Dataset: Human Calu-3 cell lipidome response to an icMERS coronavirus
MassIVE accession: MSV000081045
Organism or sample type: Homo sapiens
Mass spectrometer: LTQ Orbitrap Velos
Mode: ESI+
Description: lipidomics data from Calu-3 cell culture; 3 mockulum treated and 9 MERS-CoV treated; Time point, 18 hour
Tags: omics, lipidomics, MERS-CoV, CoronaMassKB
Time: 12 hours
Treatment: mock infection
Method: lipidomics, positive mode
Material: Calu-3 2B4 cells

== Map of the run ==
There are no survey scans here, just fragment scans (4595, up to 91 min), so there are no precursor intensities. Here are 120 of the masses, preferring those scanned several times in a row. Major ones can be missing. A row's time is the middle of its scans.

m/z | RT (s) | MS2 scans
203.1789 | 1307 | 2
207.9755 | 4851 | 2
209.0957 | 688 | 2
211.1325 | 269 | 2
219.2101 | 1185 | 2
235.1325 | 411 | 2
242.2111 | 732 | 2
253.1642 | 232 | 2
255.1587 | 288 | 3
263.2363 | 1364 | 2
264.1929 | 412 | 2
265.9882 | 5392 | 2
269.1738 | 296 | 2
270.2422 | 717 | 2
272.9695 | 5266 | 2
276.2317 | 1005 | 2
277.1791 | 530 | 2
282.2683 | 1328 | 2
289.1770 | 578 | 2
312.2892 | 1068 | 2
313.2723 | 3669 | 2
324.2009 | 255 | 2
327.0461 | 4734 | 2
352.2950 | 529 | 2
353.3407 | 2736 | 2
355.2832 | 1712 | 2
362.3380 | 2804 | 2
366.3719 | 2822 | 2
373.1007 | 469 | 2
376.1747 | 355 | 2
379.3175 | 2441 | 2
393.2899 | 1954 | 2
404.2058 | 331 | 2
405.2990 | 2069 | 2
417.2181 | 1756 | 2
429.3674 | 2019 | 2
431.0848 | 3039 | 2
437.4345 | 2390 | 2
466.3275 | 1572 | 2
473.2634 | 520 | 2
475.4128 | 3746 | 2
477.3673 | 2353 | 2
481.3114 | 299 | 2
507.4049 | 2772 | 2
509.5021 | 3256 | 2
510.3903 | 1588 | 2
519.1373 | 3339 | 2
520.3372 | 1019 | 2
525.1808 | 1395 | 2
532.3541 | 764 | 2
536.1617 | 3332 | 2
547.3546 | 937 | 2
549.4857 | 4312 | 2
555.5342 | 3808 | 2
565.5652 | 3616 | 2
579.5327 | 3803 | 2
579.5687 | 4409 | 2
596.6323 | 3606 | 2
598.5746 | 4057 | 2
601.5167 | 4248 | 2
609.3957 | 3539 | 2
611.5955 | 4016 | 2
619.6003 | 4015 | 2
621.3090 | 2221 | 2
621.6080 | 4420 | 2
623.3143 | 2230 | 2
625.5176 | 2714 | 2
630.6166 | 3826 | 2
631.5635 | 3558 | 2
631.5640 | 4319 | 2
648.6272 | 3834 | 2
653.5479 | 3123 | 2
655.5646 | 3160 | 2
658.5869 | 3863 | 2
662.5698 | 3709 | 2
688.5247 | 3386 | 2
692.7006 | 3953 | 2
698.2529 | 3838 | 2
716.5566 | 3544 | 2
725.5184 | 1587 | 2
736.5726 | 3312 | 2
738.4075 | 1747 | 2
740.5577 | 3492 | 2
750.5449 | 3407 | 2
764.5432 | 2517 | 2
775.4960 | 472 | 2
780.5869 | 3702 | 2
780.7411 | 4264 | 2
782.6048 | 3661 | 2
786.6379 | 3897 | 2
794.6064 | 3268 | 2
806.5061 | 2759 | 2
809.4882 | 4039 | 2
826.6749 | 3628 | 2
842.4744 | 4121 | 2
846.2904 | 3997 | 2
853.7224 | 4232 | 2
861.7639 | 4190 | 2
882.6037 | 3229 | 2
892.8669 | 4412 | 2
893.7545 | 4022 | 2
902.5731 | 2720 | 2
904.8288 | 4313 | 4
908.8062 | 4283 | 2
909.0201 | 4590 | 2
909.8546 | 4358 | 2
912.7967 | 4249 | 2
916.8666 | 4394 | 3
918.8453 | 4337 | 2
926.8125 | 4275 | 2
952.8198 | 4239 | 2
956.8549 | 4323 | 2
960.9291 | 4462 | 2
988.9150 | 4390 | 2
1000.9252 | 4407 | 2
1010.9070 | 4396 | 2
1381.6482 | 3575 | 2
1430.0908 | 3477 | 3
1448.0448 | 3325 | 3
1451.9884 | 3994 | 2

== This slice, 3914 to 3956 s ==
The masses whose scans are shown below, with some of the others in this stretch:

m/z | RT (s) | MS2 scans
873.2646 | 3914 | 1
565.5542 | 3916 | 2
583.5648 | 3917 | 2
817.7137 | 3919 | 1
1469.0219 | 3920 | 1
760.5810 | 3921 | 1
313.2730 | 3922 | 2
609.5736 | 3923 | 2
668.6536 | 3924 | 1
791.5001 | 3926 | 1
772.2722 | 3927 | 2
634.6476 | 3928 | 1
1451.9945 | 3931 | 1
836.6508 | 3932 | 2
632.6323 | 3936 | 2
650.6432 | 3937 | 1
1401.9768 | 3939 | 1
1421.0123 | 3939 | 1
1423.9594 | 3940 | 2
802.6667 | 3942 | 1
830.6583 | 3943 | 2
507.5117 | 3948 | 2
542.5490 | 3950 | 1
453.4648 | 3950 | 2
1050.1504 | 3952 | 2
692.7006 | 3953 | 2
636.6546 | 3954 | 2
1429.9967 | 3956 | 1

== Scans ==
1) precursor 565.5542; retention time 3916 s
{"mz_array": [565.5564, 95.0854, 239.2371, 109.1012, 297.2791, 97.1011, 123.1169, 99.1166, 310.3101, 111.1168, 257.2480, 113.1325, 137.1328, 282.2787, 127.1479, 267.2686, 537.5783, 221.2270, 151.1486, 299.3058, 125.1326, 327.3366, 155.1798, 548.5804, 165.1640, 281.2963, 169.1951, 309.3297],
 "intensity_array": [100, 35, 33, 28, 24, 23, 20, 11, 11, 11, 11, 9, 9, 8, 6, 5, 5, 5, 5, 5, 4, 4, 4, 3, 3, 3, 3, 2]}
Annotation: Best ion formula, uncertain: C37H73O3+. Another ion of the same compound would help confirm this.
Peaks:
95.0854 C7H11+
97.1011 C7H13+
99.1166 C7H15+
109.1012 C8H13+
111.1168 C8H15+
113.1325 C8H17+
123.1169 C9H15+
125.1326 C9H17+
127.1479 C9H19+
137.1328 C10H17+
151.1486 C11H19+
155.1798 C11H23+
165.1640 C12H21+
169.1951 C12H25+
221.2270 C16H29+
239.2371 C16H31O+
257.2480 C16H33O2+
267.2686 C18H35O+
297.2791 C19H37O2+
565.5564 precursor

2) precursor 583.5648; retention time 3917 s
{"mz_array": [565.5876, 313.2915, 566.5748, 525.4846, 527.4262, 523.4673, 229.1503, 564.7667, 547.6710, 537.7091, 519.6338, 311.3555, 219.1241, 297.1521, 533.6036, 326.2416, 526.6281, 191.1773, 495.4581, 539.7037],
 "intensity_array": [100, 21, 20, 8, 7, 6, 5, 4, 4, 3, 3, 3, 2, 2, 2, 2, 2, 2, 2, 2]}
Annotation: Best ion formula, uncertain: C37H75O4+. This scan alone may not settle the call.

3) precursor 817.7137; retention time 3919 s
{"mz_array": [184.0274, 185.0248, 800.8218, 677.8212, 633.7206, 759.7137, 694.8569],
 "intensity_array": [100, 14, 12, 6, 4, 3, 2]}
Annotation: Best ion formula, uncertain: C47H98N2O6P+. This scan alone may not settle the call.

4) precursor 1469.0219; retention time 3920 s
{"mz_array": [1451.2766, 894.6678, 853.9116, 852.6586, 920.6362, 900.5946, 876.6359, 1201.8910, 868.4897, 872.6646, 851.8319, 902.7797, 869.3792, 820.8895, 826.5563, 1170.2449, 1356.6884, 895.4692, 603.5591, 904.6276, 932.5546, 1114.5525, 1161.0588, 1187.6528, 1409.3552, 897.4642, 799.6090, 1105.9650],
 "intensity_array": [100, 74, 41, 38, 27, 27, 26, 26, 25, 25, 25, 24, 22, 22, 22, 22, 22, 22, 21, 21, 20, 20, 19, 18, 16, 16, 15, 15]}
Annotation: Best ion formula, uncertain: C81H148NO17P2+. This scan alone may not settle the call. Much of the strong signal is not assigned to this ion.

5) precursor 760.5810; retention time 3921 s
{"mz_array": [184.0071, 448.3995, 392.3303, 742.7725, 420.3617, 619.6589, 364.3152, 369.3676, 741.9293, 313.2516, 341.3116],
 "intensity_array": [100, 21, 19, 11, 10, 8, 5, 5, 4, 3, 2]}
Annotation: Best ion formula, uncertain: C42H83NO8P+. This scan alone may not settle the call.
Peaks:
420.3617 C23H51NO3P+
448.3995 C25H54NO5+

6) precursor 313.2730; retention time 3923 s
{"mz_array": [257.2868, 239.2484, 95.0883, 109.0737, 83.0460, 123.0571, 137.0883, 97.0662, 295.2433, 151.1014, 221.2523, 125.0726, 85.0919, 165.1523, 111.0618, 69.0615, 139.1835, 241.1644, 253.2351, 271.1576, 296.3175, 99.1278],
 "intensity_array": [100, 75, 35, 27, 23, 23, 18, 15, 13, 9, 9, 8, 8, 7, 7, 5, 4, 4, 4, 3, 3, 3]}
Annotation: Ion formula C19H37O3+; adduct and structure open. This scan alone may not settle the call. Much of the strong signal is not assigned to this ion.

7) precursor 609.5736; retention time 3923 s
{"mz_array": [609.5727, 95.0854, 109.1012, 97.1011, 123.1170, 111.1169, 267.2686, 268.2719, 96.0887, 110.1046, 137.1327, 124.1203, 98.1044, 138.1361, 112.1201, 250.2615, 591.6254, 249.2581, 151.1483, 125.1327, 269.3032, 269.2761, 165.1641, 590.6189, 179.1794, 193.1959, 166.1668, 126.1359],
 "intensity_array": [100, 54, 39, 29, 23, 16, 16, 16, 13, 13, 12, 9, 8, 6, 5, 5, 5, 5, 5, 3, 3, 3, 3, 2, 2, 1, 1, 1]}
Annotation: Fragments with one fitting formula: 151.1483 C11H19+, 137.1327 C10H17+, 125.1327 C9H17+, 123.1170 C9H15+, 111.1169 C8H15+, 109.1012 C8H13+, 97.1011 C7H13+, 95.0854 C7H11+.

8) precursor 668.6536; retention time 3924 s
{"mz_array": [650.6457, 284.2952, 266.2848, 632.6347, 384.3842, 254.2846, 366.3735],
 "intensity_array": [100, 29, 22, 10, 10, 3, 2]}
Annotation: Ion C42H86NO4+, likely [M+H]+ of C42H85NO4; structure open. Likely class: Sphingolipids.
Peaks:
266.2848 C18H36N+
284.2952 C18H38NO+
384.3842 C24H50NO2+
632.6347 C42H82NO2+ (2 H2O lost)
650.6457 C42H84NO3+ (H2O lost)

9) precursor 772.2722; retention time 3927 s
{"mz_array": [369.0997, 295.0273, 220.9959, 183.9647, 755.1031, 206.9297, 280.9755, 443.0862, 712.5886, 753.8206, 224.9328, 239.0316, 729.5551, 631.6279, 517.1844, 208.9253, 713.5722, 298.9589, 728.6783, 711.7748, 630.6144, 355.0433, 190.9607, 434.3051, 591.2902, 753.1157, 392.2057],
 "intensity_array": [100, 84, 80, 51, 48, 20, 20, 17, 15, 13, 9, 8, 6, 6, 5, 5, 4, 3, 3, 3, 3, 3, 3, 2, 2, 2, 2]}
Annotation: Likely siloxane background ion. This scan alone may not settle the call.

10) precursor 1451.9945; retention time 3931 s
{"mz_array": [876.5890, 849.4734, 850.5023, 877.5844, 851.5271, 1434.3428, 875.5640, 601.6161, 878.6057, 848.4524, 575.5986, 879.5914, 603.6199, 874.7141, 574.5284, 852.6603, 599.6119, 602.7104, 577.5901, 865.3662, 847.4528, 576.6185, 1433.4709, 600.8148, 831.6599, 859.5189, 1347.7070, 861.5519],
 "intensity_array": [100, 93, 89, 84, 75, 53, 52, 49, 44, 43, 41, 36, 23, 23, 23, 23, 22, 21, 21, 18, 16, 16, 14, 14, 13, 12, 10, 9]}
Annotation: Best ion formula, uncertain: C81H145O17P2+. Another ion of the same compound would help confirm this. Much of the strong signal is not assigned to this ion.

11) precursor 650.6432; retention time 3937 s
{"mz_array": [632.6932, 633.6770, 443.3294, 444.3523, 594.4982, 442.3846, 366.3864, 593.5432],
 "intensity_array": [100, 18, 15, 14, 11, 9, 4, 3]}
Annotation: Best ion formula, uncertain: C42H84NO3+. This scan alone may not settle the call.

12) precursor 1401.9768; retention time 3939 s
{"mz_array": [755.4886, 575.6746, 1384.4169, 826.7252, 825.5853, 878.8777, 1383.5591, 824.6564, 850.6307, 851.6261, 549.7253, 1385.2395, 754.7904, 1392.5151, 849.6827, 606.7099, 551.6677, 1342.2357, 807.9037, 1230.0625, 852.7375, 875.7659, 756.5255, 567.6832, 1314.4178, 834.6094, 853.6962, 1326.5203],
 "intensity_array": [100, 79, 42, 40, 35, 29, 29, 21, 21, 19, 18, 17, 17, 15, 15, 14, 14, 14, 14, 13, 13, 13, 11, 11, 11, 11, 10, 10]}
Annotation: Best ion formula, uncertain: C77H143O17P2+. Another ion of the same compound would help confirm this. Much of the strong signal is not assigned to this ion.

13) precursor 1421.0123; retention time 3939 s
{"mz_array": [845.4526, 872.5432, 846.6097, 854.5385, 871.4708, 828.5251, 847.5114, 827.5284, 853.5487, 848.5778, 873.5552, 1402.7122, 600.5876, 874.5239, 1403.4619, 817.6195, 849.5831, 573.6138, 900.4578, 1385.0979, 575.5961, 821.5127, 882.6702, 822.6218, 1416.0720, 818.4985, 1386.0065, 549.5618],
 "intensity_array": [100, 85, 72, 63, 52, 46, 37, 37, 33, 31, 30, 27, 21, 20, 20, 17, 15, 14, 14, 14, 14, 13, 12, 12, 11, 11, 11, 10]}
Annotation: Best ion formula, uncertain: C77H146NO17P2+. What was isolated is the M+2 isotope of that ion.

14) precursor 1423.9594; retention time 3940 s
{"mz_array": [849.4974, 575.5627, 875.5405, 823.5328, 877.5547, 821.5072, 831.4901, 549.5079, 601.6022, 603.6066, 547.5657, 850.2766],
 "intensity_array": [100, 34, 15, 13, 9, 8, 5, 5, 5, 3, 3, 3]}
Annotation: Best ion formula, uncertain: C77H142NaO17P2+. This scan alone may not settle the call. Much of the strong signal is not assigned to this ion.

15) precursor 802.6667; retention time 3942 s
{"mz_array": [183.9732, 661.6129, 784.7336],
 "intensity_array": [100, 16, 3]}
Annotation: Best ion formula, uncertain: C46H93NO7P+. This scan alone may not settle the call. Much of the strong signal is not assigned to this ion.

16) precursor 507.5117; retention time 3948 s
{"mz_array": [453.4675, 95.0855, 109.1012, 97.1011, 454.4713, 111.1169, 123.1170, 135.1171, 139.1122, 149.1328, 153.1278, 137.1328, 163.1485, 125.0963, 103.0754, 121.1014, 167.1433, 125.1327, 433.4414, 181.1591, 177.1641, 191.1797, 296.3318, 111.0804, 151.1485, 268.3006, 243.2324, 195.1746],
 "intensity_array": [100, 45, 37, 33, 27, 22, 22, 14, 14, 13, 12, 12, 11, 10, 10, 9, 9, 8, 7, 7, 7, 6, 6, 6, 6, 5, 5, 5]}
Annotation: Best ion formula, uncertain: C34H67O2+.
Peaks:
95.0855 C7H11+
97.1011 C7H13+
103.0754 C5H11O2+
109.1012 C8H13+
111.0804 C7H11O+
111.1169 C8H15+
121.1014 C9H13+
123.1170 C9H15+
125.0963 C8H13O+
125.1327 C9H17+
135.1171 C10H15+
137.1328 C10H17+
139.1122 C9H15O+
149.1328 C11H17+
151.1485 C11H19+
153.1278 C10H17O+
163.1485 C12H19+
167.1433 C11H19O+
177.1641 C13H21+
181.1591 C12H21O+
191.1797 C14H23+
195.1746 C13H23O+
243.2324 C15H31O2+
433.4414 C30H57O+ (C4H10O lost)
453.4675 C30H61O2+ (C4H6 lost)

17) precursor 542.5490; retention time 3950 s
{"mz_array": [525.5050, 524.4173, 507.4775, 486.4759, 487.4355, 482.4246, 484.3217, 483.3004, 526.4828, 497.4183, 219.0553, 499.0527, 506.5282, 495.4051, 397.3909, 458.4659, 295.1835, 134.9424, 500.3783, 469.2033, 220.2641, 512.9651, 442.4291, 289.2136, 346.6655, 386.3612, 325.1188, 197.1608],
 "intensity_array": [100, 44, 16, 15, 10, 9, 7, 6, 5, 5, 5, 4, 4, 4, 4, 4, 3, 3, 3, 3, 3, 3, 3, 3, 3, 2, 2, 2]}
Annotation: Best ion formula, uncertain: C34H72NO3+. This scan alone may not settle the call.

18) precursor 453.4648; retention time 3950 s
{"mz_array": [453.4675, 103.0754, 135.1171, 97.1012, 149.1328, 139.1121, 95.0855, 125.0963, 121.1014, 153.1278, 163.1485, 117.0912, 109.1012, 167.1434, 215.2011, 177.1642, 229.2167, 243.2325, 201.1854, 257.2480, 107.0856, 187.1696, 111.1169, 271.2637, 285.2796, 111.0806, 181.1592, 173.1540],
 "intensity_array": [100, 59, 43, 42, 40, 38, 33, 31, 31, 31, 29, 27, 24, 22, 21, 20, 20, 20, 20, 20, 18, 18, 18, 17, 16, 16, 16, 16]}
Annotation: [M+H]+ of C30H60O2; a weak lead is methyl nonacosanoate, CCCCCCCCCCCCCCCCCCCCCCCCCCCCC(=O)OC or something close to it. Likely class: Fatty Acyls.
Candidates for C30H60O2 [M+H]+, with the chance of each:
methyl nonacosanoate, CCCCCCCCCCCCCCCCCCCCCCCCCCCCC(=O)OC, p=0.37
ethyl octacosanoate, CCCCCCCCCCCCCCCCCCCCCCCCCCCC(=O)OCC, p=0.06
Octyl docosanoate, CCCCCCCCCCCCCCCCCCCCCC(=O)OCCCCCCCC, p=0.04
not listed, p=0.53
Peaks:
95.0855 C7H11+
97.1012 C7H13+
103.0754 C5H11O2+
107.0856 C8H11+
109.1012 C8H13+
111.0806 C7H11O+
111.1169 C8H15+
117.0912 C6H13O2+
121.1014 C9H13+
125.0963 C8H13O+
135.1171 C10H15+
139.1121 C9H15O+
149.1328 C11H17+
153.1278 C10H17O+
163.1485 C12H19+
167.1434 C11H19O+
173.1540 C10H21O2+
177.1642 C13H21+
181.1592 C12H21O+
187.1696 C11H23O2+
201.1854 C12H25O2+
215.2011 C13H27O2+
229.2167 C14H29O2+
243.2325 C15H31O2+
257.2480 C16H33O2+ (C14H28 lost)
271.2637 C17H35O2+ (C13H26 lost)
285.2796 C18H37O2+ (C12H24 lost)
453.4675 precursor

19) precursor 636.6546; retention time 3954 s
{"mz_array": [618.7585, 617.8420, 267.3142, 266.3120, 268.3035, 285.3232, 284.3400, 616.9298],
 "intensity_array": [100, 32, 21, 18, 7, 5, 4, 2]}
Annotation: Likely inorganic or metal-containing ion.

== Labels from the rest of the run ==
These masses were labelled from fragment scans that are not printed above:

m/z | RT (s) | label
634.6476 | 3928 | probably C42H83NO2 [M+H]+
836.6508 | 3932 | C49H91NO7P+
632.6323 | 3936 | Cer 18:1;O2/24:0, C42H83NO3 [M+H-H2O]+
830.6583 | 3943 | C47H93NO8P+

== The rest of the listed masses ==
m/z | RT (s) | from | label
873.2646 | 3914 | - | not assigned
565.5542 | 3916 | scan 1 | tentatively C37H73O3+
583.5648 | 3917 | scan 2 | tentatively C37H75O4+
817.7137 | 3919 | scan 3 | tentatively C47H98N2O6P+
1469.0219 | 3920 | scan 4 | tentatively C81H148NO17P2+ (the spectrum may be mixed)
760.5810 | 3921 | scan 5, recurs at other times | tentatively C42H83NO8P+ (perhaps background, or a peak's tail)
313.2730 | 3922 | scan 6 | probably C19H37O3+ (the spectrum may be mixed)
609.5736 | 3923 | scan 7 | not assigned
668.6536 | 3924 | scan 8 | probably C42H85NO4 [M+H]+
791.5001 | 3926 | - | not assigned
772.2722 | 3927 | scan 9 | probably a siloxane background ion
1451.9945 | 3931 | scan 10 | tentatively C81H145O17P2+ (the spectrum may be mixed)
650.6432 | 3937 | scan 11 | tentatively C42H84NO3+
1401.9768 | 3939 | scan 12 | tentatively C77H143O17P2+ (the spectrum may be mixed)
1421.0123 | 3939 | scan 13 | perhaps an isotope peak of C77H146NO17P2+
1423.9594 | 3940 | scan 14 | tentatively C77H142NaO17P2+ (the spectrum may be mixed)
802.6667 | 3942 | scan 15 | tentatively C46H93NO7P+ (the spectrum may be mixed)
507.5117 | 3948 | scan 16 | tentatively C34H67O2+
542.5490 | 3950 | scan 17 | tentatively C34H72NO3+
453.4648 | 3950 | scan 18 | tentatively methyl nonacosanoate or an isomer, C30H60O2 [M+H]+
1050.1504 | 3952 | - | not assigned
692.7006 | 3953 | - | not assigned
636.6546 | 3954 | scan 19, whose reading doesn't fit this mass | not assigned
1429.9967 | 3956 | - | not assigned